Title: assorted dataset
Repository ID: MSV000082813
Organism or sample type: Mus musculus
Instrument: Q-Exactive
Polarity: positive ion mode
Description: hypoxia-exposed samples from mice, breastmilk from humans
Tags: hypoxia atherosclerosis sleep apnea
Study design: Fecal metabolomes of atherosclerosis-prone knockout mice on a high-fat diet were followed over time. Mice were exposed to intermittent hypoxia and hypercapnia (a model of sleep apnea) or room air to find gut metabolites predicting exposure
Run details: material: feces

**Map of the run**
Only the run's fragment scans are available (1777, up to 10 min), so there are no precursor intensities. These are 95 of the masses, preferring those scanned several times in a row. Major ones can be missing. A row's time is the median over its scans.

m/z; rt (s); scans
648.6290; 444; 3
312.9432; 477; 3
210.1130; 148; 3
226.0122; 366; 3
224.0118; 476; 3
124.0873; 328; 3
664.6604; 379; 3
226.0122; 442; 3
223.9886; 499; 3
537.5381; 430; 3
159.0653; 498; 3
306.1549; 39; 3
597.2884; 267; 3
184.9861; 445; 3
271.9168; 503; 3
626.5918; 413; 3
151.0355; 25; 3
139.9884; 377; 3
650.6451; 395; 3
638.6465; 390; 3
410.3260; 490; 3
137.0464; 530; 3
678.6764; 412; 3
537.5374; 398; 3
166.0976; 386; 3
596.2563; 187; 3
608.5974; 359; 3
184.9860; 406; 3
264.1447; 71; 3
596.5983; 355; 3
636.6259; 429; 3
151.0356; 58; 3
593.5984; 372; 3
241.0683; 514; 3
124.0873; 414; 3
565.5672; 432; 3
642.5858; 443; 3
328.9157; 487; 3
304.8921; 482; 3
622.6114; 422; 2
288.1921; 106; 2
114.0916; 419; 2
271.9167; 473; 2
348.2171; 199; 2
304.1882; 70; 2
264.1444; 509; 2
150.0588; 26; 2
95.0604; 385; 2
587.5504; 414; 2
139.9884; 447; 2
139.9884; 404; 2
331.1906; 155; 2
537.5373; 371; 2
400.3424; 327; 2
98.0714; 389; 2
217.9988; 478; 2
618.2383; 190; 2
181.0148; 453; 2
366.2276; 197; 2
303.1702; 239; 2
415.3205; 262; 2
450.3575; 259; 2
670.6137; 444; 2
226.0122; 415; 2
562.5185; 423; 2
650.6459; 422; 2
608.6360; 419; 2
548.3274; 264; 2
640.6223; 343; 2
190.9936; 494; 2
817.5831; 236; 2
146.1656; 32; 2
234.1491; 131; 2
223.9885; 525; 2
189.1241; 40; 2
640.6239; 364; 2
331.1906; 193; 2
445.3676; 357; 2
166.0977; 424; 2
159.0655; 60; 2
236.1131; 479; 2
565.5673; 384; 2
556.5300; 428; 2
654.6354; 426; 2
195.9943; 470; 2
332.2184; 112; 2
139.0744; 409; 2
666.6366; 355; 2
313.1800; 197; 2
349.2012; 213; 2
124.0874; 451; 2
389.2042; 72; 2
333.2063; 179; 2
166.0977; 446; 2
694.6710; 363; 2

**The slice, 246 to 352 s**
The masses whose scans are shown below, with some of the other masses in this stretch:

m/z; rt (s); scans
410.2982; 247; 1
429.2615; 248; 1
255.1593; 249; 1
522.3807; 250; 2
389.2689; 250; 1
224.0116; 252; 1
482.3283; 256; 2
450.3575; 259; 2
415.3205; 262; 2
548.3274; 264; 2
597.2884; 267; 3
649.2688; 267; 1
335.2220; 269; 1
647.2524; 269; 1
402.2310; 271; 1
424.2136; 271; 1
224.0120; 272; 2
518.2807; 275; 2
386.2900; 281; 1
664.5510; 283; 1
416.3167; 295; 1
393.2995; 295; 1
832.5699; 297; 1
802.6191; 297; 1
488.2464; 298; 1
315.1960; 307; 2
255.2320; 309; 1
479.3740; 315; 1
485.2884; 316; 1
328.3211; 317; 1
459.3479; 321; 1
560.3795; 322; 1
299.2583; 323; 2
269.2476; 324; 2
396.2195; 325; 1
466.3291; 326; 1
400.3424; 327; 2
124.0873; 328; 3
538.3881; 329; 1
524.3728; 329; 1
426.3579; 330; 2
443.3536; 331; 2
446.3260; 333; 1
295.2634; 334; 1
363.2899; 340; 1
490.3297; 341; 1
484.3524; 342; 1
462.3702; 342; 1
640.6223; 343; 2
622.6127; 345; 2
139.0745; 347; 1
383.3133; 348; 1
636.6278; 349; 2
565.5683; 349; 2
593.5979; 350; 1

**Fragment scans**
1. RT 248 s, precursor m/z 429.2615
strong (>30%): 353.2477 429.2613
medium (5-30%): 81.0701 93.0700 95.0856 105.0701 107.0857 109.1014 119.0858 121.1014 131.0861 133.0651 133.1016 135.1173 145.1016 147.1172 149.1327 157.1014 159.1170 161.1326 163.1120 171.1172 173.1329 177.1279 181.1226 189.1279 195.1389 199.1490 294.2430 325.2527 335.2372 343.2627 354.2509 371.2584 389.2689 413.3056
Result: [M+Na]+ of C24H38O5; probably CC(CCC(=O)O)C1CCC2C3C(=O)C(O)C4CC(O)CCC4(C)C3CCC12C or a near isomer. Confidence 0.78. Class: Steroids and steroid derivatives.
Candidates for C24H38O5 [M+Na]+, with the chance of each: CC(CCC(=O)O)C1CCC2C3C(=O)C(O)C4CC(O)CCC4(C)C3CCC12C 27% | CC(CCC(=O)O)C1CCC2C3C(O)C=C4CC(O)CCC4(C)C3C(O)CC12C 8% | 3-Dehydrocholic acid, CC(CCC(=O)O)C1CCC2C3C(O)CC4CC(=O)CCC4(C)C3CC(O)C12C 5% | not listed 60%
Peaks: 429.2613: precursor | 389.2689: C24H37O4+ loss of HNaO | 371.2584: C24H35O3+ | 353.2477: C24H33O2+ | 335.2372: C24H31O+ | 325.2527: C23H33O+ | 199.1490: C15H19+ | 195.1389: C12H19O2+ | 189.1279: C13H17O+ | 181.1226: C11H17O2+ | 177.1279: C12H17O+ | 173.1329: C13H17+ | 171.1172: C13H15+ | 163.1120: C11H15O+ | 161.1326: C12H17+ | 159.1170: C12H15+ | 157.1014: C12H13+ | 149.1327: C11H17+ | 147.1172: C11H15+ | 145.1016: C11H13+ | 135.1173: C10H15+ | 133.1016: C10H13+ | 133.0651: C9H9O+ | 131.0861: C10H11+ | 121.1014: C9H13+ | 119.0858: C9H11+ | 109.1014: C8H13+ | 107.0857: C8H11+ | 105.0701: C8H9+ | 95.0856: C7H11+ | 93.0700: C7H9+ | 81.0701: C6H9+

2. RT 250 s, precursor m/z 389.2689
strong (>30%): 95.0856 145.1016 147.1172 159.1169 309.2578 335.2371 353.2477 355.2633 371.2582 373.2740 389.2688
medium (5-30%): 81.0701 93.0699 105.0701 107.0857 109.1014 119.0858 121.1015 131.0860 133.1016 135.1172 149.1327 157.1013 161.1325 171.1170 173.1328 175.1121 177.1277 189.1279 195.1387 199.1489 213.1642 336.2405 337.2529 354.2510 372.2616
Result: Appears at about the same time as scan 1, and together they fit one molecule, C24H38O5, as [M+Na]+ there and [M+H-H2O]+ here. The ion is then C24H37O4+.
Peaks: 389.2688: precursor | 371.2582: C24H35O3+ loss of H2O | 353.2477: C24H33O2+ loss of 2 H2O | 335.2371: C24H31O+ loss of 3 H2O | 309.2578: C23H33+ loss of CH4O4 | 213.1642: C16H21+ | 199.1489: C15H19+ | 195.1387: C12H19O2+ | 189.1279: C13H17O+ | 177.1277: C12H17O+ | 175.1121: C12H15O+ | 173.1328: C13H17+ | 171.1170: C13H15+ | 161.1325: C12H17+ | 159.1169: C12H15+ | 157.1013: C12H13+ | 149.1327: C11H17+ | 147.1172: C11H15+ | 145.1016: C11H13+ | 135.1172: C10H15+ | 133.1016: C10H13+ | 131.0860: C10H11+ | 121.1015: C9H13+ | 119.0858: C9H11+ | 109.1014: C8H13+ | 107.0857: C8H11+ | 105.0701: C8H9+ | 95.0856: C7H11+ | 93.0699: C7H9+ | 81.0701: C6H9+

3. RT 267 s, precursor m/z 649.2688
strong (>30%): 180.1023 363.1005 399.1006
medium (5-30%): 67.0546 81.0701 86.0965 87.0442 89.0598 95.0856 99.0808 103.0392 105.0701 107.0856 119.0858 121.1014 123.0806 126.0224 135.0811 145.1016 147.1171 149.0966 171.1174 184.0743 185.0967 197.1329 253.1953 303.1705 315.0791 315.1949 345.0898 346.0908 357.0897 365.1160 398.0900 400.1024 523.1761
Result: Low-mass fragments fit 171.1174 C13H15+, 149.0966 C10H13O+, 147.1171 C11H15+, 145.1016 C11H13+, 135.0811 C9H11O+, 123.0806 C8H11O+, 121.1014 C9H13+, 119.0858 C9H11+, 107.0856 C8H11+, 105.0701 C8H9+, 103.0392 C4H7O3+, 99.0808 C6H11O+, 95.0856 C7H11+, 89.0598 C4H9O2+, 87.0442 C4H7O2+, 86.0965 C5H12N+, 81.0701 C6H9+, 67.0546 C5H7+. Formula: undetermined. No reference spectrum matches.

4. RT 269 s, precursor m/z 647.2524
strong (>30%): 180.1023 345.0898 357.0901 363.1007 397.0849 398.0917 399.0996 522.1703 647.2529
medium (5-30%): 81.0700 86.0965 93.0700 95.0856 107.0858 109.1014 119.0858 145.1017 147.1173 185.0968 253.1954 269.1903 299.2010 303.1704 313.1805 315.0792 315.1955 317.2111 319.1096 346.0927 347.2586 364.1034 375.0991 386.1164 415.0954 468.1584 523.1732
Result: Low-mass fragments fit 147.1173 C11H15+, 145.1017 C11H13+, 119.0858 C9H11+, 109.1014 C8H13+, 107.0858 C8H11+, 95.0856 C7H11+, 93.0700 C7H9+, 86.0965 C5H12N+, 81.0700 C6H9+. Formula: undetermined. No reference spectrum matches.

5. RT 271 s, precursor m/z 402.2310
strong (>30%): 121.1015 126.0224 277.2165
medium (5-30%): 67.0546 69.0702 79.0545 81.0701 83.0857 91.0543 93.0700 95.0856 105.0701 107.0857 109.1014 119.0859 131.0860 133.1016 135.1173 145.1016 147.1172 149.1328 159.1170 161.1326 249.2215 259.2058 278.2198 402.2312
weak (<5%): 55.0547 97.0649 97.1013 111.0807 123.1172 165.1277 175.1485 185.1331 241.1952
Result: Tentatively the lipid FA 18:3;O amide of taurine (C20H35NO5S, [M+H]+). Confidence 0.62.
Peaks: 402.2312: precursor | 277.2165: C18H29O2+ | 259.2058: C18H27O+ | 249.2215: C17H29O+ | 241.1952: C18H25+ | 161.1326: C12H17+ | 159.1170: C12H15+ | 149.1328: C11H17+ | 147.1172: C11H15+ | 145.1016: C11H13+ | 135.1173: C10H15+ | 133.1016: C10H13+ | 131.0860: C10H11+ | 126.0224: C2H8NO3S+ | 121.1015: C9H13+ | 119.0859: C9H11+ | 109.1014: C8H13+ | 107.0857: C8H11+ | 105.0701: C8H9+ | 97.1013: C7H13+ | 95.0856: C7H11+ | 93.0700: C7H9+ | 91.0543: C7H7+ | 83.0857: C6H11+ | 81.0701: C6H9+ | 79.0545: C6H7+ | 69.0702: C5H9+ | 67.0546: C5H7+

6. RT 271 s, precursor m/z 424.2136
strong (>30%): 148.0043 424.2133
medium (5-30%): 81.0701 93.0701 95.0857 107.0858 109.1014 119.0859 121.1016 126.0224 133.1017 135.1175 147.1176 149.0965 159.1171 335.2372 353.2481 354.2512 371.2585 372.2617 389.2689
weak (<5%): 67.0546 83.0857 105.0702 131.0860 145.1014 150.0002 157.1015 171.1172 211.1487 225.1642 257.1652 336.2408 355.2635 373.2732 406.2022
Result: Appears at about the same time as scan 5, and together they fit one molecule, C20H35NO5S, as [M+H]+ there and [M+Na]+ here. That would make the ion C20H35NNaO5S+.
Peaks: 424.2133: precursor | 159.1171: C12H15+ | 157.1015: C12H13+ | 149.0965: C10H13O+ | 148.0043: C2H7NNaO3S+ | 147.1176: C11H15+ | 145.1014: C11H13+ | 135.1175: C10H15+ | 133.1017: C10H13+ | 131.0860: C10H11+ | 126.0224: C2H8NO3S+ | 121.1016: C9H13+ | 119.0859: C9H11+ | 109.1014: C8H13+ | 107.0858: C8H11+ | 95.0857: C7H11+ | 93.0701: C7H9+ | 81.0701: C6H9+ | 67.0546: C5H7+

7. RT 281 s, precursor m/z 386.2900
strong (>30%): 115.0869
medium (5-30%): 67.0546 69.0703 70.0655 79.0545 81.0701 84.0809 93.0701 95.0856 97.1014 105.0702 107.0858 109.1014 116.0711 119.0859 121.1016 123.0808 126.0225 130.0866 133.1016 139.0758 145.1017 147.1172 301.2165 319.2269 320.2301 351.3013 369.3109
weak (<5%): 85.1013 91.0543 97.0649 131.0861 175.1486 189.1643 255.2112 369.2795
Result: Best ion formula, uncertain: C21H40NO5+. Much of the strong signal is not assigned to this ion.

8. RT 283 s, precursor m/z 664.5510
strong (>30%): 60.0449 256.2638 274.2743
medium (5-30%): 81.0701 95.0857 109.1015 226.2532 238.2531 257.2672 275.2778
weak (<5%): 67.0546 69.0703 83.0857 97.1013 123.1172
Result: Best ion formula, uncertain: C40H74NO6+. Confidence 0.50.
Peaks: 274.2743: C16H36NO2+ | 256.2638: C16H34NO+ | 238.2531: C16H32N+ | 226.2532: C15H32N+ | 109.1015: C8H13+ | 95.0857: C7H11+ | 83.0857: C6H11+ | 81.0701: C6H9+ | 67.0546: C5H7+ | 60.0449: C2H6NO+

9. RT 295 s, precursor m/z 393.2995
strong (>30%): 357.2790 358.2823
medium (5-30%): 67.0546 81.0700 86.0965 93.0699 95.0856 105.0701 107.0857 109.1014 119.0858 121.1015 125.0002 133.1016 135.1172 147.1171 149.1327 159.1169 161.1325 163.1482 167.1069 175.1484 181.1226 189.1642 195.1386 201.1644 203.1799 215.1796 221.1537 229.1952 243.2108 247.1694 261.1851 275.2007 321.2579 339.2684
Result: Neutral formula C24H40O4 ([M+H]+); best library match ChenoDeoxyCholic acid, SMILES CC(CCC(=O)O)C1CCC2C3C(O)CC4CC(O)CCC4(C)C3CCC12C. Alternative with the same formula: Deoxycholic acid (CC(CCC(=O)O)C1CCC2C3CCC4CC(O)CCC4(C)C3CC(O)C12C).
Peaks: 357.2790: C24H37O2+ loss of 2 H2O | 339.2684: C24H35O+ loss of 3 H2O | 321.2579: C24H33+ | 275.2007: C18H27O2+ | 261.1851: C17H25O2+ | 247.1694: C16H23O2+ | 243.2108: C18H27+ | 229.1952: C17H25+ | 221.1537: C14H21O2+ | 215.1796: C16H23+ | 203.1799: C15H23+ | 201.1644: C15H21+ | 195.1386: C12H19O2+ | 189.1642: C14H21+ | 181.1226: C11H17O2+ | 175.1484: C13H19+ | 167.1069: C10H15O2+ | 163.1482: C12H19+ | 161.1325: C12H17+ | 159.1169: C12H15+ | 149.1327: C11H17+ | 147.1171: C11H15+ | 135.1172: C10H15+ | 133.1016: C10H13+ | 121.1015: C9H13+ | 119.0858: C9H11+ | 109.1014: C8H13+ | 107.0857: C8H11+ | 105.0701: C8H9+ | 95.0856: C7H11+ | 93.0699: C7H9+ | 81.0700: C6H9+ | 67.0546: C5H7+

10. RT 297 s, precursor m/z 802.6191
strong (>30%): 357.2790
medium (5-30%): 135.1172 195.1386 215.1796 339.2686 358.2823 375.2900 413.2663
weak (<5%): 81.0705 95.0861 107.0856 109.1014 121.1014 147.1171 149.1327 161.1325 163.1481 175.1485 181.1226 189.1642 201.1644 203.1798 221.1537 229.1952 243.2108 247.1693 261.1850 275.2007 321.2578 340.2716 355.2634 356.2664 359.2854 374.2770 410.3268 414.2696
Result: Comes out with scan 9, and together they fit one molecule, C24H40O4, as [M+H]+ there and [2M+NH4]+ here. [2M+NH4]+ of C24H40O4; probably ChenoDeoxyCholic acid, CC(CCC(=O)O)C1CCC2C3C(O)CC4CC(O)CCC4(C)C3CCC12C or a near isomer. Another ion of the same compound would help confirm this. Confidence 0.79.
Peaks: 410.3268: C24H44NO4+ | 375.2900: C24H39O3+ | 357.2790: C24H37O2+ | 339.2686: C24H35O+ | 321.2578: C24H33+ | 221.1537: C14H21O2+ | 215.1796: C16H23+ | 195.1386: C12H19O2+ | 175.1485: C13H19+ | 161.1325: C12H17+ | 135.1172: C10H15+

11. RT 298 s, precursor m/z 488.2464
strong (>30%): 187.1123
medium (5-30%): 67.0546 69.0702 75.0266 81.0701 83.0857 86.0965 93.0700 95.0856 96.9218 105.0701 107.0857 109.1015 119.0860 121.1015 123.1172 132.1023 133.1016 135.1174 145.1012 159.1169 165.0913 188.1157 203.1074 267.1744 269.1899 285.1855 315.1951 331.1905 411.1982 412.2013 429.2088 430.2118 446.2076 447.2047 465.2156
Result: Formula candidates: C27H38NO5S+, score 0.75. Assuming C27H38NO5S+: fragments: 429.2088 C25H33O4S+, 411.1982 C25H31O3S+, 331.1905 C20H27O4+, 315.1951 C20H27O3+, 285.1855 C19H25O2+, 269.1899 C19H25O+, 267.1744 C19H23O+, 203.1074 C13H15O2+, 187.1123 C13H15O+, 165.0913 C10H13O2+, 159.1169 C12H15+, 145.1012 C11H13+, 135.1174 C10H15+, 133.1016 C10H13+, 132.1023 C6H14NO2+, 123.1172 C9H15+, 121.1015 C9H13+, 119.0860 C9H11+, 109.1015 C8H13+, 107.0857 C8H11+, 105.0701 C8H9+, 95.0856 C7H11+, 93.0700 C7H9+, 86.0965 C5H12N+, 83.0857 C6H11+, 81.0701 C6H9+, 75.0266 C3H7S+, 69.0702 C5H9+, 67.0546 C5H7+. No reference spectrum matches.

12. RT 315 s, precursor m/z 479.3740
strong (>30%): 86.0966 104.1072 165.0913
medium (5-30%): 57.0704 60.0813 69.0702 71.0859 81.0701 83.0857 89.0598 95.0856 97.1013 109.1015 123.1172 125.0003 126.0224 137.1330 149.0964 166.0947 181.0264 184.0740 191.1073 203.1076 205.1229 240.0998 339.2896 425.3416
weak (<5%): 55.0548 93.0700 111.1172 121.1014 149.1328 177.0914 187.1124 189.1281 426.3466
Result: Low-mass fragments fit 149.0964 C10H13O+, 137.1330 C10H17+, 123.1172 C9H15+, 109.1015 C8H13+, 104.1072 C5H14NO+, 97.1013 C7H13+, 95.0856 C7H11+, 89.0598 C4H9O2+, 86.0966 C5H12N+, 83.0857 C6H11+, 81.0701 C6H9+, 71.0859 C5H11+, 69.0702 C5H9+, 60.0813 C3H10N+, 57.0704 C4H9+. Formula: undetermined. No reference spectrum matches.

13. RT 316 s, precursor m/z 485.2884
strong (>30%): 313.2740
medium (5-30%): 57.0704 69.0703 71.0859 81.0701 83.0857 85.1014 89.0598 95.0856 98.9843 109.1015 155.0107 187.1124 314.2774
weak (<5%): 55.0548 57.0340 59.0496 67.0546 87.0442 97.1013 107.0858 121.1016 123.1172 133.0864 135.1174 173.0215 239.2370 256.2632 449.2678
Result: Tentatively the lipid LPG 16:0 (C22H45O9P, [M+H]+). Confidence 0.65.
Peaks: 449.2678: C22H42O7P+ loss of 2 H2O | 313.2740: C19H37O3+ | 187.1124: C13H15O+ | 155.0107: C3H8O5P+ | 123.1172: C9H15+ | 109.1015: C8H13+ | 98.9843: H4O4P+ | 95.0856: C7H11+ | 89.0598: C4H9O2+ | 85.1014: C6H13+ | 83.0857: C6H11+ | 81.0701: C6H9+ | 71.0859: C5H11+ | 69.0703: C5H9+ | 57.0704: C4H9+

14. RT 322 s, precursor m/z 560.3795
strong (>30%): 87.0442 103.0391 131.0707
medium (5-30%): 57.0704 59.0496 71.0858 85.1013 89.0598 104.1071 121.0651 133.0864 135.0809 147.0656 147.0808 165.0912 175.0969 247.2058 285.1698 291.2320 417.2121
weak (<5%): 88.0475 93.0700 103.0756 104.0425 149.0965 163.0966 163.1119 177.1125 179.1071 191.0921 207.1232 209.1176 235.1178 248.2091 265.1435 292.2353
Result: [M+NH4]+ of C29H50O9; a weak lead is CCCCCCCCCc1ccc(OCCOCCOCCOCCOCCOCCOCC(=O)O)cc1 or something close to it. Confidence 0.52.
Candidates for C29H50O9 [M+NH4]+, with the chance of each: CCCCCCCCCc1ccc(OCCOCCOCCOCCOCCOCCOCC(=O)O)cc1 36% | CCC(C)CCC(CC)c1ccc(OCCOCCOCCOCCOCCOCCOCC(=O)O)cc1 8% | not listed 56%
Peaks: 417.2121: C20H33O9+ | 291.2320: C19H31O2+ | 285.1698: C15H25O5+ | 247.2058: C17H27O+ | 235.1178: C10H19O6+ | 209.1176: C12H17O3+ | 179.1071: C11H15O2+ | 175.0969: C8H15O4+ | 165.0912: C10H13O2+ | 147.0808: C10H11O+ | 147.0656: C6H11O4+ | 135.0809: C9H11O+ | 133.0864: C6H13O3+ | 131.0707: C6H11O3+ | 121.0651: C8H9O+ | 103.0391: C4H7O3+ | 89.0598: C4H9O2+ | 87.0442: C4H7O2+ | 85.1013: C6H13+ | 71.0858: C5H11+ | 59.0496: C3H7O+ | 57.0704: C4H9+

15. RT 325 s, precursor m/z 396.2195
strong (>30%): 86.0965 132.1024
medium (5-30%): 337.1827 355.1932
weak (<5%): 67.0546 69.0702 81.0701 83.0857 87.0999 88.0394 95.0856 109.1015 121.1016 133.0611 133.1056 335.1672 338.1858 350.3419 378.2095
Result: Formula candidates: C21H34NO4S+, score 0.87. Top candidate: [M+H]+ of C21H33NO4S. Assuming C21H34NO4S+: fragments: 378.2095 C21H32NO3S+, 355.1932 C19H31O4S+, 337.1827 C19H29O3S+, 132.1024 C6H14NO2+, 86.0965 C5H12N+, 81.0701 C6H9+, 69.0702 C5H9+. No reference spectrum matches.

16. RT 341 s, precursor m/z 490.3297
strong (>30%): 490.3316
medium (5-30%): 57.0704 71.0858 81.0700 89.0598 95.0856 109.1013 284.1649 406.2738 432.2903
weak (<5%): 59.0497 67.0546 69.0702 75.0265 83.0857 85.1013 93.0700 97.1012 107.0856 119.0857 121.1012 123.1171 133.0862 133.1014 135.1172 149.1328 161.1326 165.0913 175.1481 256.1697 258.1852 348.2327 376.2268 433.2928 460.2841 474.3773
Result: Low-mass fragments fit 161.1326 C12H17+, 149.1328 C11H17+, 135.1172 C10H15+, 133.1014 C10H13+, 133.0862 C6H13O3+, 123.1171 C9H15+, 121.1012 C9H13+, 119.0857 C9H11+, 109.1013 C8H13+, 107.0856 C8H11+, 97.1012 C7H13+, 95.0856 C7H11+, 93.0700 C7H9+, 89.0598 C4H9O2+, 85.1013 C6H13+, 83.0857 C6H11+, 81.0700 C6H9+, 71.0858 C5H11+, 69.0702 C5H9+, 67.0546 C5H7+, 59.0497 C3H7O+, 57.0704 C4H9+. Formula: undetermined. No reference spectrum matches.

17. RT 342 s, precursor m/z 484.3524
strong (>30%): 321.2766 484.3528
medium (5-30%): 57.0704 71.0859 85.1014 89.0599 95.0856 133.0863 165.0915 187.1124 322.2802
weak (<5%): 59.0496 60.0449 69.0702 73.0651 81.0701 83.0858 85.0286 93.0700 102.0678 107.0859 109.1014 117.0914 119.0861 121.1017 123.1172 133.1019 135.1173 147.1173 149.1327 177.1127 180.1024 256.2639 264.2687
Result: Low-mass fragments fit 133.0863 C6H13O3+, 109.1014 C8H13+, 95.0856 C7H11+, 93.0700 C7H9+, 89.0599 C4H9O2+, 85.1014 C6H13+, 85.0286 C4H5O2+, 83.0858 C6H11+, 81.0701 C6H9+, 71.0859 C5H11+, 69.0702 C5H9+, 59.0496 C3H7O+, 57.0704 C4H9+. Formula: undetermined. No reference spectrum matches.

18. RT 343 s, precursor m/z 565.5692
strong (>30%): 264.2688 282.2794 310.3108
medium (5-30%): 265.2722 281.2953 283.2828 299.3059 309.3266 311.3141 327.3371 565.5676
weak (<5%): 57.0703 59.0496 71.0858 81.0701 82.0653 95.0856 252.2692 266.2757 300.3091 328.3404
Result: [M+H]+ of C36H72N2O2; probably N-[2-(hexadecanoylamino)ethyl]octadecanamide, CCCCCCCCCCCCCCCCCC(=O)NCCNC(=O)CCCCCCCCCCCCCCC or a near isomer. Confidence 0.72.
Peaks: 565.5676: precursor | 327.3371: C20H43N2O+ | 310.3108: C20H40NO+ | 309.3266: C20H41N2+ | 299.3059: C18H39N2O+ | 282.2794: C18H36NO+ | 281.2953: C18H37N2+ | 264.2688: C18H34N+

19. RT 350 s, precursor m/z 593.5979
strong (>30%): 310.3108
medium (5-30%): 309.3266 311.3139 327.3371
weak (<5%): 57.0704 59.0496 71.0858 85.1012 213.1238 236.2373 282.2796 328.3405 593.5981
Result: [M+H]+ of C38H76N2O2; probably CCCCCCCCCCCCCCCCCC(=O)NCCNC(=O)CCCCCCCCCCCCCCCCC or a near isomer. Confidence 0.74. Class: Fatty Acyls.
Peaks: 593.5981: precursor | 327.3371: C20H43N2O+ | 310.3108: C20H40NO+ | 309.3266: C20H41N2+ | 236.2373: C16H30N+

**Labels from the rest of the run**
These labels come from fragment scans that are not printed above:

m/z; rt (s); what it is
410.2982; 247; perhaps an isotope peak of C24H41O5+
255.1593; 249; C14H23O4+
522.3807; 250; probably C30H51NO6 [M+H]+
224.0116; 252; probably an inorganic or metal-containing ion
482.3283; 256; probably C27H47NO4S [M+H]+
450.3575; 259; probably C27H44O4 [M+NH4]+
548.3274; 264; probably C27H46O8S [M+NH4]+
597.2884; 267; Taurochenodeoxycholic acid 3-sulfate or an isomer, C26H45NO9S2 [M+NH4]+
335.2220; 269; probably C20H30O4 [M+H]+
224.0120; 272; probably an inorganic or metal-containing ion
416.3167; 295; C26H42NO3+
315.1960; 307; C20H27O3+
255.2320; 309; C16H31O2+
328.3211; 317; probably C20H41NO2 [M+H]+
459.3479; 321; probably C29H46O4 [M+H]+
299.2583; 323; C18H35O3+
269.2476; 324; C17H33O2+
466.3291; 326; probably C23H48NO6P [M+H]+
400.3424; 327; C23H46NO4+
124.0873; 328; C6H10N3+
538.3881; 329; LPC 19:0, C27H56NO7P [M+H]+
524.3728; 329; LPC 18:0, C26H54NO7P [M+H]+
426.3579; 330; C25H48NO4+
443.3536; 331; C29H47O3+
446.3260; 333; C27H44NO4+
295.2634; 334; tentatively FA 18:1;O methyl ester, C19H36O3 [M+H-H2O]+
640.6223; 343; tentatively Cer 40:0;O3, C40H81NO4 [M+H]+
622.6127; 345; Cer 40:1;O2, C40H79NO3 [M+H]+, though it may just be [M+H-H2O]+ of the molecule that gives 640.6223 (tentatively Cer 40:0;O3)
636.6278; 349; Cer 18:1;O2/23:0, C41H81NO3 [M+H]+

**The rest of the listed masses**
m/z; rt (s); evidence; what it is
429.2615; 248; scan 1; likely CC(CCC(=O)O)C1CCC2C3C(=O)C(O)C4CC(O)CCC4(C)C3CCC12C or an isomer, C24H38O5 [M+Na]+
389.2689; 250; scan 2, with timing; probably [M+H-H2O]+ of the molecule that gives 429.2615 (C24H38O5)
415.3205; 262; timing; probably [M+H-H2O]+ of the molecule that gives 450.3575 (C27H44O4)
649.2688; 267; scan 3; unassigned
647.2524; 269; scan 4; unassigned
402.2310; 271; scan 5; tentatively FA 18:3;O amide of taurine, C20H35NO5S [M+H]+
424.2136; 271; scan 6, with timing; probably [M+Na]+ of the molecule that gives 402.2310 (tentatively FA 18:3;O amide of taurine)
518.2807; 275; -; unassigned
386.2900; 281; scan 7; tentatively C21H40NO5+ (the spectrum may be mixed)
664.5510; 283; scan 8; tentatively C40H74NO6+
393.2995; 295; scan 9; putatively ChenoDeoxyCholic acid or an isomer, C24H40O4 [M+H]+
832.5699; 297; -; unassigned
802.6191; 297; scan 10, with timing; probably [2M+NH4]+ of the molecule that gives 393.2995 (putatively ChenoDeoxyCholic acid or an isomer)
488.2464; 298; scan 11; unassigned
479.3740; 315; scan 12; unassigned
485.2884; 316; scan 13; tentatively LPG 16:0, C22H45O9P [M+H]+
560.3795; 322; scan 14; tentatively CCCCCCCCCc1ccc(OCCOCCOCCOCCOCCOCCOCC(=O)O)cc1 or an isomer, C29H50O9 [M+NH4]+, usually a lab contaminant
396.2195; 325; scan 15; unassigned
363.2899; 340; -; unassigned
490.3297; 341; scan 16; unassigned
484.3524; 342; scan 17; unassigned
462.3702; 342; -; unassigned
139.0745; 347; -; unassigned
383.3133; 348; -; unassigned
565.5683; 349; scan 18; likely N-[2-(hexadecanoylamino)ethyl]octadecanamide or an isomer, C36H72N2O2 [M+H]+, usually a lab contaminant
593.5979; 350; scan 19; likely CCCCCCCCCCCCCCCCCC(=O)NCCNC(=O)CCCCCCCCCCCCCCCCC or an isomer, C38H76N2O2 [M+H]+, usually a lab contaminant

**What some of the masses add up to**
- At 248 s, 2 masses probably come from one molecule, likely CC(CCC(=O)O)C1CCC2C3C(=O)C(O)C4CC(O)CCC4(C)C3CCC12C or an isomer (C24H38O5): 429.2615 [M+Na]+ and 389.2689 [M+H-H2O]+.
- At 259 s, 2 masses probably come from one molecule, C27H44O4: 450.3575 [M+NH4]+ and 415.3205 [M+H-H2O]+.
- At 271 s, 2 masses probably come from one molecule, tentatively FA 18:3;O amide of taurine (C20H35NO5S): 402.2310 [M+H]+ and 424.2136 [M+Na]+.
- At 295 s, 2 masses probably come from one molecule, putatively ChenoDeoxyCholic acid or an isomer (C24H40O4): 393.2995 [M+H]+ and 802.6191 [2M+NH4]+.